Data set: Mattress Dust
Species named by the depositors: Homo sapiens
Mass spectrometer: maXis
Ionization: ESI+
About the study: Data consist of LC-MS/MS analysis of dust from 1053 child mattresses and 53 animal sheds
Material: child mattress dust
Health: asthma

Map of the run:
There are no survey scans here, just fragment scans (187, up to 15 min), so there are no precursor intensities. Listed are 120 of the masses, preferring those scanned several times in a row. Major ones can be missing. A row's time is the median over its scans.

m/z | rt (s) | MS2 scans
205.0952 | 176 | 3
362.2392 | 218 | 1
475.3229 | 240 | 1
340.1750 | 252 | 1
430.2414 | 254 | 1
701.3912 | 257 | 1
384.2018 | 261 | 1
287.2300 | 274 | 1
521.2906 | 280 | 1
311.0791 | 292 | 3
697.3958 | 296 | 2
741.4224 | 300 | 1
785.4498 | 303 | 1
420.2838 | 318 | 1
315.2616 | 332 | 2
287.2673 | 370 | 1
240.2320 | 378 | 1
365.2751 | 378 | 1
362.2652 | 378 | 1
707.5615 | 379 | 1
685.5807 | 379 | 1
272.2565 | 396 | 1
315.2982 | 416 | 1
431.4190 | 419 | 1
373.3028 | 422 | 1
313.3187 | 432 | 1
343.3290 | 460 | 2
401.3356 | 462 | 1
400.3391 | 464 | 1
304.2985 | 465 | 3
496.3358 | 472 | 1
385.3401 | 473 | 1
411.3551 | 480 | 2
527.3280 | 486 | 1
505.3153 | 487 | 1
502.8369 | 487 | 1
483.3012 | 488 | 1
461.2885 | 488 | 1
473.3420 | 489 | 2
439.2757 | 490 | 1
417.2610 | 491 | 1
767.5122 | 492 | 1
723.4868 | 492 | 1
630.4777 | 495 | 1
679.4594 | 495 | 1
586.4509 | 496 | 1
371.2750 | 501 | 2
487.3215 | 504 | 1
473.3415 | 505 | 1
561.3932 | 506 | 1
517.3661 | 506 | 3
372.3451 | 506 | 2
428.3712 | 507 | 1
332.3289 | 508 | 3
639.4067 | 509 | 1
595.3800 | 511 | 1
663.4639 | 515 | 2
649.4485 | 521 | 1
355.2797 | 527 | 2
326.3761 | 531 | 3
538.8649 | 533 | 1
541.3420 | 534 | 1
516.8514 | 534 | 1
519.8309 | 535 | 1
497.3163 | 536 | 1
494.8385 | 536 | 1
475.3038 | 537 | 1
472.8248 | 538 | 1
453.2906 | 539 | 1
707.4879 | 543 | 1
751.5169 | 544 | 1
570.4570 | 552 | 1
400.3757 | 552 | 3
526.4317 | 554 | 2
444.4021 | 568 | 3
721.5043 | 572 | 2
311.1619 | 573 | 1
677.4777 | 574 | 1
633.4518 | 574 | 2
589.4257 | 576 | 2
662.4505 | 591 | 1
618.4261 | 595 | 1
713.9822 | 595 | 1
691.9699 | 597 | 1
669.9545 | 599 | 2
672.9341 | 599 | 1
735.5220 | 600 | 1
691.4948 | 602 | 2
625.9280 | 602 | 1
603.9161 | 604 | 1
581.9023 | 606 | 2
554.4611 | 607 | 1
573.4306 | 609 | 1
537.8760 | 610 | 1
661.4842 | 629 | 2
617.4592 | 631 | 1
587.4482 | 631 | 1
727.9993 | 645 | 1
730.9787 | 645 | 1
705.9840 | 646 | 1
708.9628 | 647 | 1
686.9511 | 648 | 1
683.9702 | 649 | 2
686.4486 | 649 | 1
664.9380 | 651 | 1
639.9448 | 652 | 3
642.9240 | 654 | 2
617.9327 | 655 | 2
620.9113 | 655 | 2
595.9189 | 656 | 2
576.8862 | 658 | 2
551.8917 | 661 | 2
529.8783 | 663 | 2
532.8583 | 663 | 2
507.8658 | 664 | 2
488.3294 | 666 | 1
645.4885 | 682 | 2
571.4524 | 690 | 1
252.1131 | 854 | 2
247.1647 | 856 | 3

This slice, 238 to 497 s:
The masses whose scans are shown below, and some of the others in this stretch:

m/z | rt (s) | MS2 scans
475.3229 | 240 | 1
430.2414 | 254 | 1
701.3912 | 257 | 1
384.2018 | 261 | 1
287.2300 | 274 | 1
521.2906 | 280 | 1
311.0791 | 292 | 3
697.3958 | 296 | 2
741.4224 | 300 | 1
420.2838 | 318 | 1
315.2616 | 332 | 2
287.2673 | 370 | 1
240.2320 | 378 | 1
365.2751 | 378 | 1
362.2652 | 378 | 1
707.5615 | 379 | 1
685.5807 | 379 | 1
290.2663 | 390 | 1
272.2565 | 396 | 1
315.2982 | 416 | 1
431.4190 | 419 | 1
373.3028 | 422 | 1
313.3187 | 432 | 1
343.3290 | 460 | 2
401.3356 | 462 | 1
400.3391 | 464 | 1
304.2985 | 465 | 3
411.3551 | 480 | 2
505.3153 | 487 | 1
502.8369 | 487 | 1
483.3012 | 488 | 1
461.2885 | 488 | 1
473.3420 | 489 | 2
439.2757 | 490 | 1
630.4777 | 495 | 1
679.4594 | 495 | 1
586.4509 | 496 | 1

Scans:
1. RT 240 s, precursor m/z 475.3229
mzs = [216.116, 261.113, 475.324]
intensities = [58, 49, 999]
Tentatively O=C1CCCCCNC(=O)CCCCCNC(=O)CCCCCNC(=O)CCCCCN1 (C24H44N4O4, [M+Na]+). Another ion of the same compound would help confirm this.

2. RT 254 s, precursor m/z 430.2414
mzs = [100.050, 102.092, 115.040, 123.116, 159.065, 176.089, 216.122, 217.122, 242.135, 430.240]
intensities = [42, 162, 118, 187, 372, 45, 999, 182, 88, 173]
Likely COC(=O)CCC(=O)OCCN1C(C)(C)CC(OC(=O)CCC(=O)OC)CC1(C)C (C21H35NO8, [M+H]+).
Candidates for C21H35NO8 [M+H]+, with the chance of each:
COC(=O)CCC(=O)OCCN1C(C)(C)CC(OC(=O)CCC(=O)OC)CC1(C)C, p=78%
something else, p=22%
Peak assignments:
430.240 C21H36NO8+ (precursor)
217.122 C14H17O2+
216.122 C10H18NO4+
159.065 C7H11O4+ (piece *CCOC(=O)CCC(=O)OC)
123.116 C9H15+
115.040 C5H7O3+ (piece *C(=O)CCC(=O)OC)
102.092 C5H12NO+

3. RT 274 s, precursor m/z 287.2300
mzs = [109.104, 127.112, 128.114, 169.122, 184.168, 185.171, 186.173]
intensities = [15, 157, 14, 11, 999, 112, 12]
Likely carboxymethyl-dimethyl-[3-(octanoylamino)propyl]azanium, CCCCCCCC(=O)NCCC[N+](C)(C)CC(=O)[O-] (C15H30N2O3, [M+H]+). This scan alone may not settle the call.
Candidates for C15H30N2O3 [M+H]+, with the chance of each:
carboxymethyl-dimethyl-[3-(octanoylamino)propyl]azanium, CCCCCCCC(=O)NCCC[N+](C)(C)CC(=O)[O-], p=72%
something else, p=28%
Peak assignments:
184.168 C11H22NO+ (piece *CCCNC(=O)CCCCCCC)
127.112 C8H15O+ (piece *C(=O)CCCCCCC)

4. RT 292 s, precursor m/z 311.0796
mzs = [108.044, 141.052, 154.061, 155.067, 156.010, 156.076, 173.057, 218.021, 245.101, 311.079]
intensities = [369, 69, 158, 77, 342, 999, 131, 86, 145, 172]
Likely Sulfadimethoxine, COc1cc(NS(=O)(=O)c2ccc(N)cc2)nc(OC)n1 (C12H14N4O4S, [M+H]+).
Candidates for C12H14N4O4S [M+H]+, with the chance of each:
Sulfadimethoxine, COc1cc(NS(=O)(=O)c2ccc(N)cc2)nc(OC)n1, p=78%
sulphamoprine, COc1cc(OC)nc(NS(=O)(=O)c2ccc(N)cc2)n1, p=9%
Sulfadoxine, COc1ncnc(NS(=O)(=O)c2ccc(N)cc2)c1OC, p=5%
something else, p=8%
Peak assignments:
311.079 C12H15N4O4S+ (precursor)
245.101 C12H13N4O2+ (H2O2S lost)
156.076 C6H10N3O2+ (piece *Nc1cc(OC)nc(OC)n1)
156.010 C6H6NO2S+ (piece *S(=O)(=O)c1ccc(N)cc1)
154.061 C6H8N3O2+ (piece *Nc1cc(OC)nc(OC)n1)
108.044 C6H6NO+

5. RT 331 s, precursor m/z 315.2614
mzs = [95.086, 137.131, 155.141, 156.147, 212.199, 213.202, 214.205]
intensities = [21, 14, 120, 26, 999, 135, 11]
Tentatively 2-[3-(decanoylamino)propyl-dimethylazaniumyl]acetate, CCCCCCCCCC(=O)NCCC[N+](C)(C)CC(=O)[O-] (C17H34N2O3, [M+H]+).
Candidates for C17H34N2O3 [M+H]+, with the chance of each:
2-[3-(decanoylamino)propyl-dimethylazaniumyl]acetate, CCCCCCCCCC(=O)NCCC[N+](C)(C)CC(=O)[O-], p=54%
something else, p=46%
Peak assignments:
212.199 C13H26NO+
155.141 C10H19O+

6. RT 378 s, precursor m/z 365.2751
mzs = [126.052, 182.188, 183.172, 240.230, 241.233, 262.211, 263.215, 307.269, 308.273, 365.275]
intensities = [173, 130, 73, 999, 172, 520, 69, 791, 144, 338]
Likely Lauramidopropyl betaine, CCCCCCCCCCCC(=O)NCCC[N+](C)(C)CC(=O)[O-] or a close isomer (C19H38N2O3, [M+Na]+). Another ion of the same compound would help confirm this.
Peak assignments:
365.275 C19H38N2NaO3+ (precursor)
307.269 C17H36N2NaO+ (C2H2O2 lost)
240.230 C15H30NO+
126.052 C4H9NNaO2+

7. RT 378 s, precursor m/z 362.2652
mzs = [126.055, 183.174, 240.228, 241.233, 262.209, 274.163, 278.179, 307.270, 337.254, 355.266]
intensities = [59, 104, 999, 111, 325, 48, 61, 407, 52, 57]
Composition C20H37NNaO3+; not identified further. Another ion of the same compound would help confirm this.

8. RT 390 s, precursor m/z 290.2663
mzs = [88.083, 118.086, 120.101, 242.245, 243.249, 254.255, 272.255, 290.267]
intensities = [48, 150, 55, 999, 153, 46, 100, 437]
Best ion formula, uncertain: C16H36NO3+. Another ion of the same compound would help confirm this. Much of the strong signal is not assigned to this ion.

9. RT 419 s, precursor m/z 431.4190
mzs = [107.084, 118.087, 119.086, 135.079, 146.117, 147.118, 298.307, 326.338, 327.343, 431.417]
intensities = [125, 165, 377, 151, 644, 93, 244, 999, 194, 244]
Likely CCCCCCCCCCCCCCCCN(CCO)CCCN(CCO)CCO or a close isomer (C25H54N2O3, [M+H]+).
Peak assignments:
431.417 C25H55N2O3+ (precursor)
326.338 C21H44NO+
298.307 C19H40NO+
146.117 C7H16NO2+
135.079 C9H11O+
119.086 C9H11+
118.087 C5H12NO2+
107.084 C8H11+

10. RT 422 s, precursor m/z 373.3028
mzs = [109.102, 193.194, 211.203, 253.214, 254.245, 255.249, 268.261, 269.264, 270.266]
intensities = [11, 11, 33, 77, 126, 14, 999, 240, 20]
[M+H]+ of C20H40N2O4; a weak lead is CCCCCCCCCCCCCC(=O)NCCN(CCO)CC(=O)O or something close to it. This scan alone may not settle the call.
Peak assignments:
268.261 C17H34NO+
254.245 C16H32NO+
253.214 C16H29O2+

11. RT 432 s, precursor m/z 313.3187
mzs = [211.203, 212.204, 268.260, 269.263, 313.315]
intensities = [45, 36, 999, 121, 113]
Likely N-[3-(dimethylamino)propyl]tetradecanamide, CCCCCCCCCCCCCC(=O)NCCCN(C)C or a close isomer (C19H40N2O, [M+H]+).
Peak assignments:
268.260 C17H34NO+ (C2H7N lost)

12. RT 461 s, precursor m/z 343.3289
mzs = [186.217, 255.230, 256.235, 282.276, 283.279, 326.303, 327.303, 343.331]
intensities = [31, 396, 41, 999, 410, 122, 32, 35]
Ion C20H43N2O2+, likely [M+H]+ of C20H42N2O2; structure open.
Peak assignments:
343.331 C20H43N2O2+ (precursor)
326.303 C20H40NO2+ (NH3 lost)
282.276 C18H36NO+ (C2H7NO lost)
255.230 C16H31O2+ (C4H12N2 lost)

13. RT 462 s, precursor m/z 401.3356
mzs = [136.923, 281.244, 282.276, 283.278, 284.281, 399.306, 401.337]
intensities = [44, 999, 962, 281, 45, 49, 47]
Best ion formula, uncertain: C22H45N2O4+.
Candidates for C22H44N2O4 [M+H]+, with the chance of each:
CCCCCCCCCCCCCCCC(=O)NCCN(CCO)CC(=O)O, p=46%
something else, p=54%
Peak assignments:
401.337 C22H45N2O4+ (precursor)
282.276 C18H36NO+
281.244 C18H33O2+

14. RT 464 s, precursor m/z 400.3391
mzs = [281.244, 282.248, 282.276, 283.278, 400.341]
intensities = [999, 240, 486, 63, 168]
Best ion formula, uncertain: C23H46NO4+. This scan alone may not settle the call. Much of the strong signal is not assigned to this ion.

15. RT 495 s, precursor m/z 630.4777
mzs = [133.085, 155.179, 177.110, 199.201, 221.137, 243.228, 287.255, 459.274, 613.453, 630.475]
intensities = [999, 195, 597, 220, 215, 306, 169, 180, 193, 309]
Ion C31H68NO11+, likely [M+NH4]+ of C31H64O11; structure open.
Candidates for C31H64O11 [M+NH4]+, with the chance of each:
CCCCCCCCCCCOCCOCCOCCOCCOCCOCCOCCOCCOCCOCCO, p=48%
something else, p=52%
Peak assignments:
630.475 C31H68NO11+ (precursor)
613.453 C31H65O11+ (NH3 lost)
287.255 C17H35O3+
221.137 C10H21O5+
155.179 C11H23+
133.085 C6H13O3+

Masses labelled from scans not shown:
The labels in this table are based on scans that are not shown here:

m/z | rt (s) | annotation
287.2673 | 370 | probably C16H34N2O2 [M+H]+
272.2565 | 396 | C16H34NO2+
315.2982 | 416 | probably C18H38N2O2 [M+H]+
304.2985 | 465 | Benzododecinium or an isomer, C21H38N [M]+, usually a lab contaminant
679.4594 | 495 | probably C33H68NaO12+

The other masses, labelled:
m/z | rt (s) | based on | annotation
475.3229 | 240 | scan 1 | tentatively O=C1CCCCCNC(=O)CCCCCNC(=O)CCCCCNC(=O)CCCCCN1, C24H44N4O4 [M+Na]+, usually a lab contaminant
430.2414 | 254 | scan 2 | likely COC(=O)CCC(=O)OCCN1C(C)(C)CC(OC(=O)CCC(=O)OC)CC1(C)C, C21H35NO8 [M+H]+, usually a lab contaminant
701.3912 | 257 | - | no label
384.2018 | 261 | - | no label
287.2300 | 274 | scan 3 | likely carboxymethyl-dimethyl-[3-(octanoylamino)propyl]azanium, C15H30N2O3 [M+H]+, usually a lab contaminant
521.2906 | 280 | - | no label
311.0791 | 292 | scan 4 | likely Sulfadimethoxine, C12H14N4O4S [M+H]+, often an added standard
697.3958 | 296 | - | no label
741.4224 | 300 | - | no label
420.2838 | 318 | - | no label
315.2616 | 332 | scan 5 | tentatively 2-[3-(decanoylamino)propyl-dimethylazaniumyl]acetate, C17H34N2O3 [M+H]+, usually a lab contaminant
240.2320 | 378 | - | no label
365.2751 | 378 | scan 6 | likely Lauramidopropyl betaine or an isomer, C19H38N2O3 [M+Na]+, usually a lab contaminant
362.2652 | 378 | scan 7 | probably C20H37NNaO3+
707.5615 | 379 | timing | probably [2M+Na]+ of the molecule that gives 365.2751 (likely Lauramidopropyl betaine or an isomer), usually a lab contaminant
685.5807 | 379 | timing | probably [2M+H]+ of the molecule that gives 365.2751 (likely Lauramidopropyl betaine or an isomer), usually a lab contaminant
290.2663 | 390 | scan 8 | tentatively C16H36NO3+ (the spectrum may be mixed)
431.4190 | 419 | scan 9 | likely CCCCCCCCCCCCCCCCN(CCO)CCCN(CCO)CCO or an isomer, C25H54N2O3 [M+H]+
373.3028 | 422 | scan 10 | tentatively CCCCCCCCCCCCCC(=O)NCCN(CCO)CC(=O)O or an isomer, C20H40N2O4 [M+H]+, usually a lab contaminant
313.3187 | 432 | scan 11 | likely N-[3-(dimethylamino)propyl]tetradecanamide or an isomer, C19H40N2O [M+H]+, usually a lab contaminant
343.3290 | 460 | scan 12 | probably C20H42N2O2 [M+H]+
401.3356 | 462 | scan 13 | tentatively C22H45N2O4+
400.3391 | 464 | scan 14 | tentatively C23H46NO4+ (the spectrum may be mixed)
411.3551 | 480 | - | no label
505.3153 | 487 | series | likely an ethoxylated polymer, one of a series with steps of C2H4O
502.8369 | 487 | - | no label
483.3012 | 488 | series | likely an ethoxylated polymer, one of a series with steps of C2H4O
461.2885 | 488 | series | likely an ethoxylated polymer, one of a series with steps of C2H4O
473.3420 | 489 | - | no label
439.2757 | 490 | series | likely an ethoxylated polymer, one of a series with steps of C2H4O
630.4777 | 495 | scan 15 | probably C31H64O11 [M+NH4]+
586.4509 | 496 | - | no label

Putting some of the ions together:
- At 378 s, 3 masses probably come from one molecule, likely Lauramidopropyl betaine or an isomer (C19H38N2O3), usually a lab contaminant: 365.2751 [M+Na]+, 685.5807 [2M+H]+ and 707.5615 [2M+Na]+.